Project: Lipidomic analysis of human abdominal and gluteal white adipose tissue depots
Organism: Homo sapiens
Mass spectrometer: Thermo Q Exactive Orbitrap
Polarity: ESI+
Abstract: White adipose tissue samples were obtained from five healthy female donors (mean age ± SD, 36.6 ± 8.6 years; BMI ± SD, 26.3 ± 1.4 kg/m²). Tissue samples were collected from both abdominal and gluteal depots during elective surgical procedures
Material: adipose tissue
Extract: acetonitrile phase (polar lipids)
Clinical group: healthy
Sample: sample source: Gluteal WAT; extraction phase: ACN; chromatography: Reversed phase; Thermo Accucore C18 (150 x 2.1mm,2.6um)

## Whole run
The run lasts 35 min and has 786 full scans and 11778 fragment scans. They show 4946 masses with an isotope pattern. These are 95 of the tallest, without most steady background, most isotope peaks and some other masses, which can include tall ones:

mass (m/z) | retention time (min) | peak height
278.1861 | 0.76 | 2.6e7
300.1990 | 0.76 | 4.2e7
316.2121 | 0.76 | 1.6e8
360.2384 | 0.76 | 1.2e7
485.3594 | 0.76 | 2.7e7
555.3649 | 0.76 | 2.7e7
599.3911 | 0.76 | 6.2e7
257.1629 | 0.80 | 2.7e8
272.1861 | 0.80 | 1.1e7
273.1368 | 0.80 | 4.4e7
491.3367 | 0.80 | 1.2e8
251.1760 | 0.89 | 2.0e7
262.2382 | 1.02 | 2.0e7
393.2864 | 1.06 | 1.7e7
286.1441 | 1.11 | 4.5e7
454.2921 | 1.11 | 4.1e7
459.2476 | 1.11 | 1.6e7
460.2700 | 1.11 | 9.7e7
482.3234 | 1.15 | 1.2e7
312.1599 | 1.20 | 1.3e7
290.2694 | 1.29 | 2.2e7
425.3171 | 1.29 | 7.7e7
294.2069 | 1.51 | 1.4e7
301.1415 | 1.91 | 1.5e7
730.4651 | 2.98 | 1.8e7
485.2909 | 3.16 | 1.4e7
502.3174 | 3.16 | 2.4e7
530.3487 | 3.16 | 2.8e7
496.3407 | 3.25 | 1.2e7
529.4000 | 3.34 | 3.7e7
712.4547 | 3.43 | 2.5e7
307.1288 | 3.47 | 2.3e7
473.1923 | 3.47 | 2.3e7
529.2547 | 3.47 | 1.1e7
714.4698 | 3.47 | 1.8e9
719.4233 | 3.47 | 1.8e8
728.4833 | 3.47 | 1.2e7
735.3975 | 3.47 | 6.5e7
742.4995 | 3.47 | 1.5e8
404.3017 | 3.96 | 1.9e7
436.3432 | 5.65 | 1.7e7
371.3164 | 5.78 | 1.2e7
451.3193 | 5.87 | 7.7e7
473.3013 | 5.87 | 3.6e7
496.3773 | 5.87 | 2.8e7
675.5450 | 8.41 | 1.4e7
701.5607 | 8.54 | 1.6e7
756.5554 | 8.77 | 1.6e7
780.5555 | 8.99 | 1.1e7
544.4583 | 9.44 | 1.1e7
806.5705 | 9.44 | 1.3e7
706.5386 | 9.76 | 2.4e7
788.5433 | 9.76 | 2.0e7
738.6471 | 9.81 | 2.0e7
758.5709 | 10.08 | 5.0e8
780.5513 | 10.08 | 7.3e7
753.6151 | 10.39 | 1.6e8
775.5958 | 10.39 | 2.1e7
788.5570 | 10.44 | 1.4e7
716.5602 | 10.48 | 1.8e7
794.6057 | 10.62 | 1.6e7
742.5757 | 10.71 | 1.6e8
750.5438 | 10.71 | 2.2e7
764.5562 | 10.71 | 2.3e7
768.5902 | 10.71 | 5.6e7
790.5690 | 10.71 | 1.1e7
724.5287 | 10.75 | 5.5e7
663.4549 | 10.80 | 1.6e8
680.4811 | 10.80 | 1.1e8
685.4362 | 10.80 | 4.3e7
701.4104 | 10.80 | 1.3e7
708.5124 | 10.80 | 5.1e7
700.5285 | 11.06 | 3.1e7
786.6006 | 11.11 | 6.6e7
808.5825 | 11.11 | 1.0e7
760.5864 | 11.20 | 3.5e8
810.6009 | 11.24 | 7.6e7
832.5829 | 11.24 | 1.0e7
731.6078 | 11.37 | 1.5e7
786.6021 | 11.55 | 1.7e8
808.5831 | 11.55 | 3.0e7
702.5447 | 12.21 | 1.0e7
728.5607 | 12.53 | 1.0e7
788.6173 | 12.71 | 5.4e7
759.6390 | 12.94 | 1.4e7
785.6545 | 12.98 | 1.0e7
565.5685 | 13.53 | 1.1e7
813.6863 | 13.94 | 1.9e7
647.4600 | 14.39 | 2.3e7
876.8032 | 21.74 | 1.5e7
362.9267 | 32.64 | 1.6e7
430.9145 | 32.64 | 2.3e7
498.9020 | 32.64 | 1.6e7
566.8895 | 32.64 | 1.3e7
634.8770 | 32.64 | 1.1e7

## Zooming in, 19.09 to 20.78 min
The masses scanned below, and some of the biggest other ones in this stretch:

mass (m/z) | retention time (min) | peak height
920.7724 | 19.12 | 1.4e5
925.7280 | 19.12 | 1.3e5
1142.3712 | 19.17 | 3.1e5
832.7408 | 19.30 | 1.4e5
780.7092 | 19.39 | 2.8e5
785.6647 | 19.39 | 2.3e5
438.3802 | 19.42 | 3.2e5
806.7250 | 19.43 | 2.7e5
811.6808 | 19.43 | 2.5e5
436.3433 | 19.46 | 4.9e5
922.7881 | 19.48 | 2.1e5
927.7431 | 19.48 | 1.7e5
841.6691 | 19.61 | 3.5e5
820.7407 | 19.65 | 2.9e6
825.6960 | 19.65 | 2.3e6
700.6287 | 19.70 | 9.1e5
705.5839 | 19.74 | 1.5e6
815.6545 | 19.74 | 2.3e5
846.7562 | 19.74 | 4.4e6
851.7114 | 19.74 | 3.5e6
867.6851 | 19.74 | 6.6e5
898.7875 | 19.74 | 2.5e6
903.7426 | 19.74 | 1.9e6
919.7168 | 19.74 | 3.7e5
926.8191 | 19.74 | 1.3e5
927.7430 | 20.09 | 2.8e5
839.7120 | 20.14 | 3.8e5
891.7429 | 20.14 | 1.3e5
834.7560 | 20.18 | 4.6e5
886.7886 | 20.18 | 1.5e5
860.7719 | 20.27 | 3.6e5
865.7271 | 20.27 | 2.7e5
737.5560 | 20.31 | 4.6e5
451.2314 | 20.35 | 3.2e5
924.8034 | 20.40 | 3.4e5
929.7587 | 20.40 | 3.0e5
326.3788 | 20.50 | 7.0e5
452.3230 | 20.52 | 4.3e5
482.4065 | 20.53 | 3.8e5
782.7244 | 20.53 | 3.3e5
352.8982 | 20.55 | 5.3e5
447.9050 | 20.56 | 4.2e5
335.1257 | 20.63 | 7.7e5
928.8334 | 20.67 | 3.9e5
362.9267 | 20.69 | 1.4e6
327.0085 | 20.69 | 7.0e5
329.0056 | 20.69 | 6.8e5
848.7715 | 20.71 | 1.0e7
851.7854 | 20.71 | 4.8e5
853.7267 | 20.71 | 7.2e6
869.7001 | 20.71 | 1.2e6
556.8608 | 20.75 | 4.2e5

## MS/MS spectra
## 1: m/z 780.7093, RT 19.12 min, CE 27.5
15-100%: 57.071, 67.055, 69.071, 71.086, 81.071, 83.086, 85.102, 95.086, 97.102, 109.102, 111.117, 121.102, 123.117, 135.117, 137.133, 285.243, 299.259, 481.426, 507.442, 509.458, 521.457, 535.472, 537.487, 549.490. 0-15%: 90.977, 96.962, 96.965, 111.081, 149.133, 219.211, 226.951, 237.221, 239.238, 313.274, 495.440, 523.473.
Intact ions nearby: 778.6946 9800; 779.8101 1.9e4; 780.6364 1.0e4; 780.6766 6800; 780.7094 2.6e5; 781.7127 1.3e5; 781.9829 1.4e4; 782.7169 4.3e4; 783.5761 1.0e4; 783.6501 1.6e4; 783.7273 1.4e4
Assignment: Lipid: TG 45:1 (C48H90O6, [M+NH4]+). Only the total of carbons and double bonds is known.

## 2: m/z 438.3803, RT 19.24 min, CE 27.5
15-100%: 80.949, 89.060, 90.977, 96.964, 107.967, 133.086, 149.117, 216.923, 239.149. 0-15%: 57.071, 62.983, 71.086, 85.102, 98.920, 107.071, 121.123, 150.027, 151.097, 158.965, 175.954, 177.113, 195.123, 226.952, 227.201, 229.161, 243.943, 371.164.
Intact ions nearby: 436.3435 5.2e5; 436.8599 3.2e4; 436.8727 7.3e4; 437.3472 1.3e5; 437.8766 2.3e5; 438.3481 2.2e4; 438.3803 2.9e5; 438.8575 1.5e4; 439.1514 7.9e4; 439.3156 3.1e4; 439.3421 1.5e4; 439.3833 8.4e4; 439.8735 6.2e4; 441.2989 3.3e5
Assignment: Likely formula C23H48O6 ([M+NH4]+, ion C23H52NO6+). Likely class: Organooxygen compounds.

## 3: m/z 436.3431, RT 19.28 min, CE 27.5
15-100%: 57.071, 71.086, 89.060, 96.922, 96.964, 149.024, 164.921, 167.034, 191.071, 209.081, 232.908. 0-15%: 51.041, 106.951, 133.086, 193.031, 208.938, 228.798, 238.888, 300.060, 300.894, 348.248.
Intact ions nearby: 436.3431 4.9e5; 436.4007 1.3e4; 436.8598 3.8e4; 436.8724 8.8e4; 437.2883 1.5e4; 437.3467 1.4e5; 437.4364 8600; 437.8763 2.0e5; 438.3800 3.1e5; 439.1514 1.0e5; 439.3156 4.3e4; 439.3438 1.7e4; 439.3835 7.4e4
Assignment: Ion formula C26H46NO4+; adduct and structure open. Another ion of the same compound would help confirm this.

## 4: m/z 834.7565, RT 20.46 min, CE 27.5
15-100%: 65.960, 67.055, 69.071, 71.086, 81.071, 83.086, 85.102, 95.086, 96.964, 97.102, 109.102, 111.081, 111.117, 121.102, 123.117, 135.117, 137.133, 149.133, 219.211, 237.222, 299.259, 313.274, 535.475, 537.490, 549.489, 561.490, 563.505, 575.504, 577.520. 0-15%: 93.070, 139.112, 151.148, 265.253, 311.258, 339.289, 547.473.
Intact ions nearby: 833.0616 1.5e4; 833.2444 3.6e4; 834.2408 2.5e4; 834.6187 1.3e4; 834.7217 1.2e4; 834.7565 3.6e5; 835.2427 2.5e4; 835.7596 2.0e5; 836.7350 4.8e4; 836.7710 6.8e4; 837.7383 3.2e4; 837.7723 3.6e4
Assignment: Fragments: 563.505 C36H67O4+, 95.086 C7H11+. Level 3: TG 49:2 | C52H96O6 | [M+NH4]+.

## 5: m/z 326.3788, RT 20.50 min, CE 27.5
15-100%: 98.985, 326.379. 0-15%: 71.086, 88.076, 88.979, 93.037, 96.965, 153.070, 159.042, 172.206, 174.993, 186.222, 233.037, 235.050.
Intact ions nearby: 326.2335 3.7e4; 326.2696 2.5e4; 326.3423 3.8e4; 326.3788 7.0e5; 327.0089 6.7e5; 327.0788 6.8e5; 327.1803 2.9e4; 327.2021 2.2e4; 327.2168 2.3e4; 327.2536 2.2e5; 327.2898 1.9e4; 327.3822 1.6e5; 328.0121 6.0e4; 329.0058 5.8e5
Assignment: Ion formula probably C22H48N+.

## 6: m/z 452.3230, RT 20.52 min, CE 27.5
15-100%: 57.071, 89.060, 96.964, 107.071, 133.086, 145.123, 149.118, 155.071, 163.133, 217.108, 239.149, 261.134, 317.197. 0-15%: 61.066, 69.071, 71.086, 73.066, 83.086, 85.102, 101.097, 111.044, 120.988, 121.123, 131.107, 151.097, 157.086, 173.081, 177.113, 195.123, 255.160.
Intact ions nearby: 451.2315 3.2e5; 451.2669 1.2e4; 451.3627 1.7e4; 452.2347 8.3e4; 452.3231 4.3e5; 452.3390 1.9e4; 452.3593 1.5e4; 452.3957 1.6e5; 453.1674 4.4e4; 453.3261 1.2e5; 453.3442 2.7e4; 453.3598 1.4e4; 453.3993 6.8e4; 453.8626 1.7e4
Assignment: [M+NH4]+ of C22H42O8, probably Bis[2-(2-butoxyethoxy)ethyl] hexandioate, CCCCOCCOCCOC(=O)CCCCC(=O)OCCOCCOCCCC.
Possible structures for C22H42O8 [M+NH4]+ (probability):
  Bis[2-(2-butoxyethoxy)ethyl] hexandioate, CCCCOCCOCCOC(=O)CCCCC(=O)OCCOCCOCCCC (72%)
  something else (28%)

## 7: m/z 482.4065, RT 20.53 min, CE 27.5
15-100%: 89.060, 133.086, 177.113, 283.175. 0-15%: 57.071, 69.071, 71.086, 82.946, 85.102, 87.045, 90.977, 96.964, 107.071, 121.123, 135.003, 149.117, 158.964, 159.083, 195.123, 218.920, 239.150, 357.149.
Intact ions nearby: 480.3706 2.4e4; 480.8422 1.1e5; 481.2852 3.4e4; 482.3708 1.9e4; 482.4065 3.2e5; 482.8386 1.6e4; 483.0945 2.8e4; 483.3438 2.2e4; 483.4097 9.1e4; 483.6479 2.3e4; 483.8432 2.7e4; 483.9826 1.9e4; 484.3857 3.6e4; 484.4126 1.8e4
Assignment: Likely formula C25H52O7 ([M+NH4]+, ion C25H56NO7+). Likely class: Organooxygen compounds.
Possible structures for C25H52O7 [M+NH4]+ (probability):
  CCCCCCCCCCCCCOCCOCCOCCOCCOCCOCCO (24%)
  CCCCCCCCCCCC(C)OCCOCCOCCOCCOCCOCCO (in silico) (8%)
  something else (68%)

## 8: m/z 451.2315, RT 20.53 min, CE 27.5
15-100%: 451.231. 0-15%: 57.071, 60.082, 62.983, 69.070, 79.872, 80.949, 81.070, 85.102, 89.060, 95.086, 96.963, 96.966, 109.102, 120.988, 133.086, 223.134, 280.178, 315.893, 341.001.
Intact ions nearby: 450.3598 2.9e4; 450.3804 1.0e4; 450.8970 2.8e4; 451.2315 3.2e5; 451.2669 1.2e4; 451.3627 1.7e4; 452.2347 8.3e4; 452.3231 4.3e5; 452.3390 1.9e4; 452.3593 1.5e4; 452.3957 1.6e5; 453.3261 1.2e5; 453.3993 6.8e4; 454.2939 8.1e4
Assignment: Ion formula C22H36NaO8+; adduct and structure open. Another ion of the same compound would help confirm this.

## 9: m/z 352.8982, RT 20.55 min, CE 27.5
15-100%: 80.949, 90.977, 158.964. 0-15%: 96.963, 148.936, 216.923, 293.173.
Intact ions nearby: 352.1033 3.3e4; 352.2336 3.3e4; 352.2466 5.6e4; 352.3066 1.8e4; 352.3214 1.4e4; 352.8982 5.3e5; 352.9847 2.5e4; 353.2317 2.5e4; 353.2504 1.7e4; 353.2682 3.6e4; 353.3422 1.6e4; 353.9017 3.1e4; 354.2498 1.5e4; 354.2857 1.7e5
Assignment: Likely inorganic or metal-containing ion.

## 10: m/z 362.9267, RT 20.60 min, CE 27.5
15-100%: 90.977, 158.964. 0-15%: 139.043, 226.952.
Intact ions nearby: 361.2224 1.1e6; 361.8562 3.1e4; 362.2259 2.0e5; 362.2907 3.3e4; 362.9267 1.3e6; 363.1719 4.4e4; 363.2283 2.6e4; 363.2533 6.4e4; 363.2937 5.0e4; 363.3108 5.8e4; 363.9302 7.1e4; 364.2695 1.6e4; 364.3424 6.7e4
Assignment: Likely salt cluster ion.

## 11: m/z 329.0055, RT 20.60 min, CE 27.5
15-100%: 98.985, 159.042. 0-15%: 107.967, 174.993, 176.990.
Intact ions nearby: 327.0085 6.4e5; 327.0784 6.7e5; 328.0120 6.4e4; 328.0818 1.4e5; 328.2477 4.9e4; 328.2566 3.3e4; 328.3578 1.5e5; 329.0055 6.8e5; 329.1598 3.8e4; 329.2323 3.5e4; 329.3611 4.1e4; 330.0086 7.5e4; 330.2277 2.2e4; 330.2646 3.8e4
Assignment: Ion formula probably C9H19Cl3O4P+. What was isolated is the M+2 isotope of that ion.

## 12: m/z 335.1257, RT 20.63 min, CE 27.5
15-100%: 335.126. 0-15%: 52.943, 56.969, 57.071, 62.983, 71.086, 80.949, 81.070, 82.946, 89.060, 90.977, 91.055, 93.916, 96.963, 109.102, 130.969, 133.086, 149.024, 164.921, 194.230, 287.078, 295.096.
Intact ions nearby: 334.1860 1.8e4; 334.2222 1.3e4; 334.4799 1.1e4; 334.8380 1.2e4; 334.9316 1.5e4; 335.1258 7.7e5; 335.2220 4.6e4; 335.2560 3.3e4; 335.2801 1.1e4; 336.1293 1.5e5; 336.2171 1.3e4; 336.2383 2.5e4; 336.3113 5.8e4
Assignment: Ion formula C19H20NaO4+; adduct and structure open. Another ion of the same compound would help confirm this.

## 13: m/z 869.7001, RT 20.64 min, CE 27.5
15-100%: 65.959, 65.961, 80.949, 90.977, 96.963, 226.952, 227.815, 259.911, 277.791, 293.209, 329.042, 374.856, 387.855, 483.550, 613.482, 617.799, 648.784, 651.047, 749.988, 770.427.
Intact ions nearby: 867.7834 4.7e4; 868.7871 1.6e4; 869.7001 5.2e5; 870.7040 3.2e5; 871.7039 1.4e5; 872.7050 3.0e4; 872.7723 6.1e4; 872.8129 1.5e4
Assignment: Ion formula C53H98KO6+; adduct and structure open. Another ion of the same compound would help confirm this. Much of the strong signal is not assigned to this ion.

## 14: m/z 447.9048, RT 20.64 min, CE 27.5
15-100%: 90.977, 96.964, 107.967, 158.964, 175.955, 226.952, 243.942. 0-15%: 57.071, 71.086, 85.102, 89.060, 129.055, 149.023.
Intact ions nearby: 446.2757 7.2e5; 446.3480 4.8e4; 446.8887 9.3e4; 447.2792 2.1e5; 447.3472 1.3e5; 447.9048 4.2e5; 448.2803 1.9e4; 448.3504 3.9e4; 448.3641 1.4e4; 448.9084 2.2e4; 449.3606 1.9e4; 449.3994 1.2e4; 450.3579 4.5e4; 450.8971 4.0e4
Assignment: Likely inorganic or metal-containing ion.

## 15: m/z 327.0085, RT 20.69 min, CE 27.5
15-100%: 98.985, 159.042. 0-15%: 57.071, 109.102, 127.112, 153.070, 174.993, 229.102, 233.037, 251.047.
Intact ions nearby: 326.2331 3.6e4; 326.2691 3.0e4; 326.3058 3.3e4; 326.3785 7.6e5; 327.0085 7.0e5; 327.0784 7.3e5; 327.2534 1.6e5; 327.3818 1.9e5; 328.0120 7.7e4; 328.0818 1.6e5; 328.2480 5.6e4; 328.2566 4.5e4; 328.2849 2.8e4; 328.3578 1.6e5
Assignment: Ion formula probably C9H19Cl3O4P+. The spectrum may be mixed.

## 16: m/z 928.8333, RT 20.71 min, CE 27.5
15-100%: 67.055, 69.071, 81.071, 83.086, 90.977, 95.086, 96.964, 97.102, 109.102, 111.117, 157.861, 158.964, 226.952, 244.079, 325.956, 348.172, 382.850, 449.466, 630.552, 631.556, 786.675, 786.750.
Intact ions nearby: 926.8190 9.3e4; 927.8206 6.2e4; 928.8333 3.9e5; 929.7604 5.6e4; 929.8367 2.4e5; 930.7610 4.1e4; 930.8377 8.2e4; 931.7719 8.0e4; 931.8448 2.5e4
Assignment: Ion formula probably C59H110NO6+.

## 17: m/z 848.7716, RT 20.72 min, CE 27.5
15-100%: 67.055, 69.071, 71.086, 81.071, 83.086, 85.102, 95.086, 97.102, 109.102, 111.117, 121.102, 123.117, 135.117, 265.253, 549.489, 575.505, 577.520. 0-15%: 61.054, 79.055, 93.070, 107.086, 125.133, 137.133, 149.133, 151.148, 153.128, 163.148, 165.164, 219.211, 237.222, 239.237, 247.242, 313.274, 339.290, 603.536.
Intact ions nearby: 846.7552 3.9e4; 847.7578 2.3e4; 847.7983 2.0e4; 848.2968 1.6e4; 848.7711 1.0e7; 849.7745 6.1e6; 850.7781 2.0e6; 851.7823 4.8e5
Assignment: Appears at about the same time as scan 13, and the two masses fit one molecule, C53H98O6, as [M+K]+ there and [M+NH4]+ here. Fragments: 577.520 C37H69O4+, 575.505 C37H67O4+, 549.489 C35H65O4+, 95.086 C7H11+. [M+NH4]+ of TG 50:2, C53H98O6 (rule-based lipid annotation).

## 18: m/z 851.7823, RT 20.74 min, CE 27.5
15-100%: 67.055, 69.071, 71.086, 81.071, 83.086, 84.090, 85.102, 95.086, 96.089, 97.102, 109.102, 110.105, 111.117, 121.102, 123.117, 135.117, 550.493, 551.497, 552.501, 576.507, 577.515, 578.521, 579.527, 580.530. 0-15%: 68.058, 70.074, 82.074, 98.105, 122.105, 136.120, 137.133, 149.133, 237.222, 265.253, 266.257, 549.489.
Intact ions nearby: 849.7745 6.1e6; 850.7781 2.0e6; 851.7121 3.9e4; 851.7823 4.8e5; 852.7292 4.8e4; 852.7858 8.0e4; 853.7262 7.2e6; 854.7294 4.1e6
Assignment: Ion formula C52H103N2O6+; adduct and structure open. Another ion of the same compound would help confirm this.

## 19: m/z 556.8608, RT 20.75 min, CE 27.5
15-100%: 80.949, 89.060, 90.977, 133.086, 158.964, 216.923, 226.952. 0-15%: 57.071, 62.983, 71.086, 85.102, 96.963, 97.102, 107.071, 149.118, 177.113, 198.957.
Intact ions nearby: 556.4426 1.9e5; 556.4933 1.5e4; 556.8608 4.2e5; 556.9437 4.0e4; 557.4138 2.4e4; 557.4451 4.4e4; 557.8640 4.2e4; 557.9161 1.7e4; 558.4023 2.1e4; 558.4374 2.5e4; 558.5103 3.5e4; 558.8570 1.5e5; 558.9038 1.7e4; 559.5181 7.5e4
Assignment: Likely inorganic or metal-containing ion.

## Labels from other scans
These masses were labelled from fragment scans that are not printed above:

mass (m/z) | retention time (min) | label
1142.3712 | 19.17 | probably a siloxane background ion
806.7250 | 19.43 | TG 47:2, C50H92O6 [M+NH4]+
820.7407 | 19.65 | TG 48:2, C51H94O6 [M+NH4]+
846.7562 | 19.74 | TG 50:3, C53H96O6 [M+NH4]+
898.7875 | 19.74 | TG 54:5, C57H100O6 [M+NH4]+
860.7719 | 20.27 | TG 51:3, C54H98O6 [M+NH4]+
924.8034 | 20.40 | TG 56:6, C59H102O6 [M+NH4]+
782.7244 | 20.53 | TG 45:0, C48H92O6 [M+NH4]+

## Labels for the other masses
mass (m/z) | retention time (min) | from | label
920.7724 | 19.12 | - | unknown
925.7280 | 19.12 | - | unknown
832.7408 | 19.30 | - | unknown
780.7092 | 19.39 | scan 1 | TG 45:1, C48H90O6 [M+NH4]+
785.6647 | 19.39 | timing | probably [M+Na]+ of the molecule that gives 780.7092 (TG 45:1)
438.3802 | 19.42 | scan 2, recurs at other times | probably C23H48O6 [M+NH4]+ (perhaps background, or a peak's tail)
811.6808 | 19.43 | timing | probably [M+Na]+ of the molecule that gives 806.7250 (TG 47:2)
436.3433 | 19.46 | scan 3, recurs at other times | probably C26H46NO4+ (perhaps background, or a peak's tail)
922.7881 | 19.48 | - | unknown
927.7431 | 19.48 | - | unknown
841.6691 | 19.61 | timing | probably [M+K]+ of the molecule that gives 820.7407 (TG 48:2)
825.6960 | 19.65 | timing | probably [M+Na]+ of the molecule that gives 820.7407 (TG 48:2)
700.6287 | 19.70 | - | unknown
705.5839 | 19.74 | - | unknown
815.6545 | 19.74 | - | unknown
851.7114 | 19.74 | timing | probably [M+Na]+ of the molecule that gives 846.7562 (TG 50:3)
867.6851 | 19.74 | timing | probably [M+K]+ of the molecule that gives 846.7562 (TG 50:3)
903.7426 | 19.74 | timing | probably [M+Na]+ of the molecule that gives 898.7875 (TG 54:5)
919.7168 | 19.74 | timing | probably [M+K]+ of the molecule that gives 898.7875 (TG 54:5)
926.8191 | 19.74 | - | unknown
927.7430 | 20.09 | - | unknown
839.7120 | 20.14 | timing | probably [M+Na]+ of the molecule that gives 834.7560 (TG 49:2)
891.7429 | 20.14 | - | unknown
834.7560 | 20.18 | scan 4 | TG 49:2, C52H96O6 [M+NH4]+
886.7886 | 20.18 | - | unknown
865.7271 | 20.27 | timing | probably [M+Na]+ of the molecule that gives 860.7719 (TG 51:3)
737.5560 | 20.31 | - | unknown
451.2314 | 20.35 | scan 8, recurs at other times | probably C22H36NaO8+ (perhaps background, or a peak's tail)
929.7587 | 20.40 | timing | probably [M+Na]+ of the molecule that gives 924.8034 (TG 56:6)
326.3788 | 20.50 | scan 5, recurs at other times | tentatively C22H48N+ (perhaps background, or a peak's tail)
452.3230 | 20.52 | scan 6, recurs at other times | likely Bis[2-(2-butoxyethoxy)ethyl] hexandioate, C22H42O8 [M+NH4]+, usually a lab contaminant (perhaps background, or a peak's tail)
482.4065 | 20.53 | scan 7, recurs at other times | probably C25H52O7 [M+NH4]+ (perhaps background, or a peak's tail)
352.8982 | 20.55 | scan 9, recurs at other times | probably an inorganic or metal-containing ion (perhaps background, or a peak's tail)
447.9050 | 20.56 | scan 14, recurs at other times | probably an inorganic or metal-containing ion (perhaps background, or a peak's tail)
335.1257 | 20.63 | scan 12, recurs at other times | probably C19H20NaO4+ (perhaps background, or a peak's tail)
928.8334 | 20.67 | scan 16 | tentatively C59H110NO6+
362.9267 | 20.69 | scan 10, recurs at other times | probably a salt cluster ion (perhaps background, or a peak's tail)
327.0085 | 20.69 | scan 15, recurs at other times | tentatively C9H19Cl3O4P+ (the spectrum may be mixed) (perhaps background, or a peak's tail)
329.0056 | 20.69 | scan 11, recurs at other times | perhaps an isotope peak of C9H19Cl3O4P+ (perhaps background, or a peak's tail)
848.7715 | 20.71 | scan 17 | TG 50:2, C53H98O6 [M+NH4]+
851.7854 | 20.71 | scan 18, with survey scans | probably an isotope peak of 848.7715, and not the ion that its scan alone suggests
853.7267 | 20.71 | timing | probably [M+Na]+ of the molecule that gives 848.7715 (TG 50:2)
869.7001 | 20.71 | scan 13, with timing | probably [M+K]+ of the molecule that gives 848.7715 (TG 50:2)
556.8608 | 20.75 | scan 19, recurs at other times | probably an inorganic or metal-containing ion (perhaps background, or a peak's tail)

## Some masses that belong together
- At 19.39 min, 2 masses probably come from one molecule, TG 45:1 (C48H90O6): 780.7092 [M+NH4]+ and 785.6647 [M+Na]+.
- At 19.43 min, 2 masses probably come from one molecule, TG 47:2 (C50H92O6): 806.7250 [M+NH4]+ and 811.6808 [M+Na]+.
- At 19.65 min, 3 masses probably come from one molecule, TG 48:2 (C51H94O6): 820.7407 [M+NH4]+, 825.6960 [M+Na]+ and 841.6691 [M+K]+.
- At 19.74 min, 3 masses probably come from one molecule, TG 50:3 (C53H96O6): 846.7562 [M+NH4]+, 851.7114 [M+Na]+ and 867.6851 [M+K]+.
- At 19.74 min, 3 masses probably come from one molecule, TG 54:5 (C57H100O6): 898.7875 [M+NH4]+, 903.7426 [M+Na]+ and 919.7168 [M+K]+.
- At 20.18 min, 2 masses probably come from one molecule, TG 49:2 (C52H96O6): 834.7560 [M+NH4]+ and 839.7120 [M+Na]+.
- At 20.27 min, 2 masses probably come from one molecule, TG 51:3 (C54H98O6): 860.7719 [M+NH4]+ and 865.7271 [M+Na]+.
- At 20.40 min, 2 masses probably come from one molecule, TG 56:6 (C59H102O6): 924.8034 [M+NH4]+ and 929.7587 [M+Na]+.
- At 20.71 min, 3 masses probably come from one molecule, TG 50:2 (C53H98O6): 848.7715 [M+NH4]+, 853.7267 [M+Na]+ and 869.7001 [M+K]+.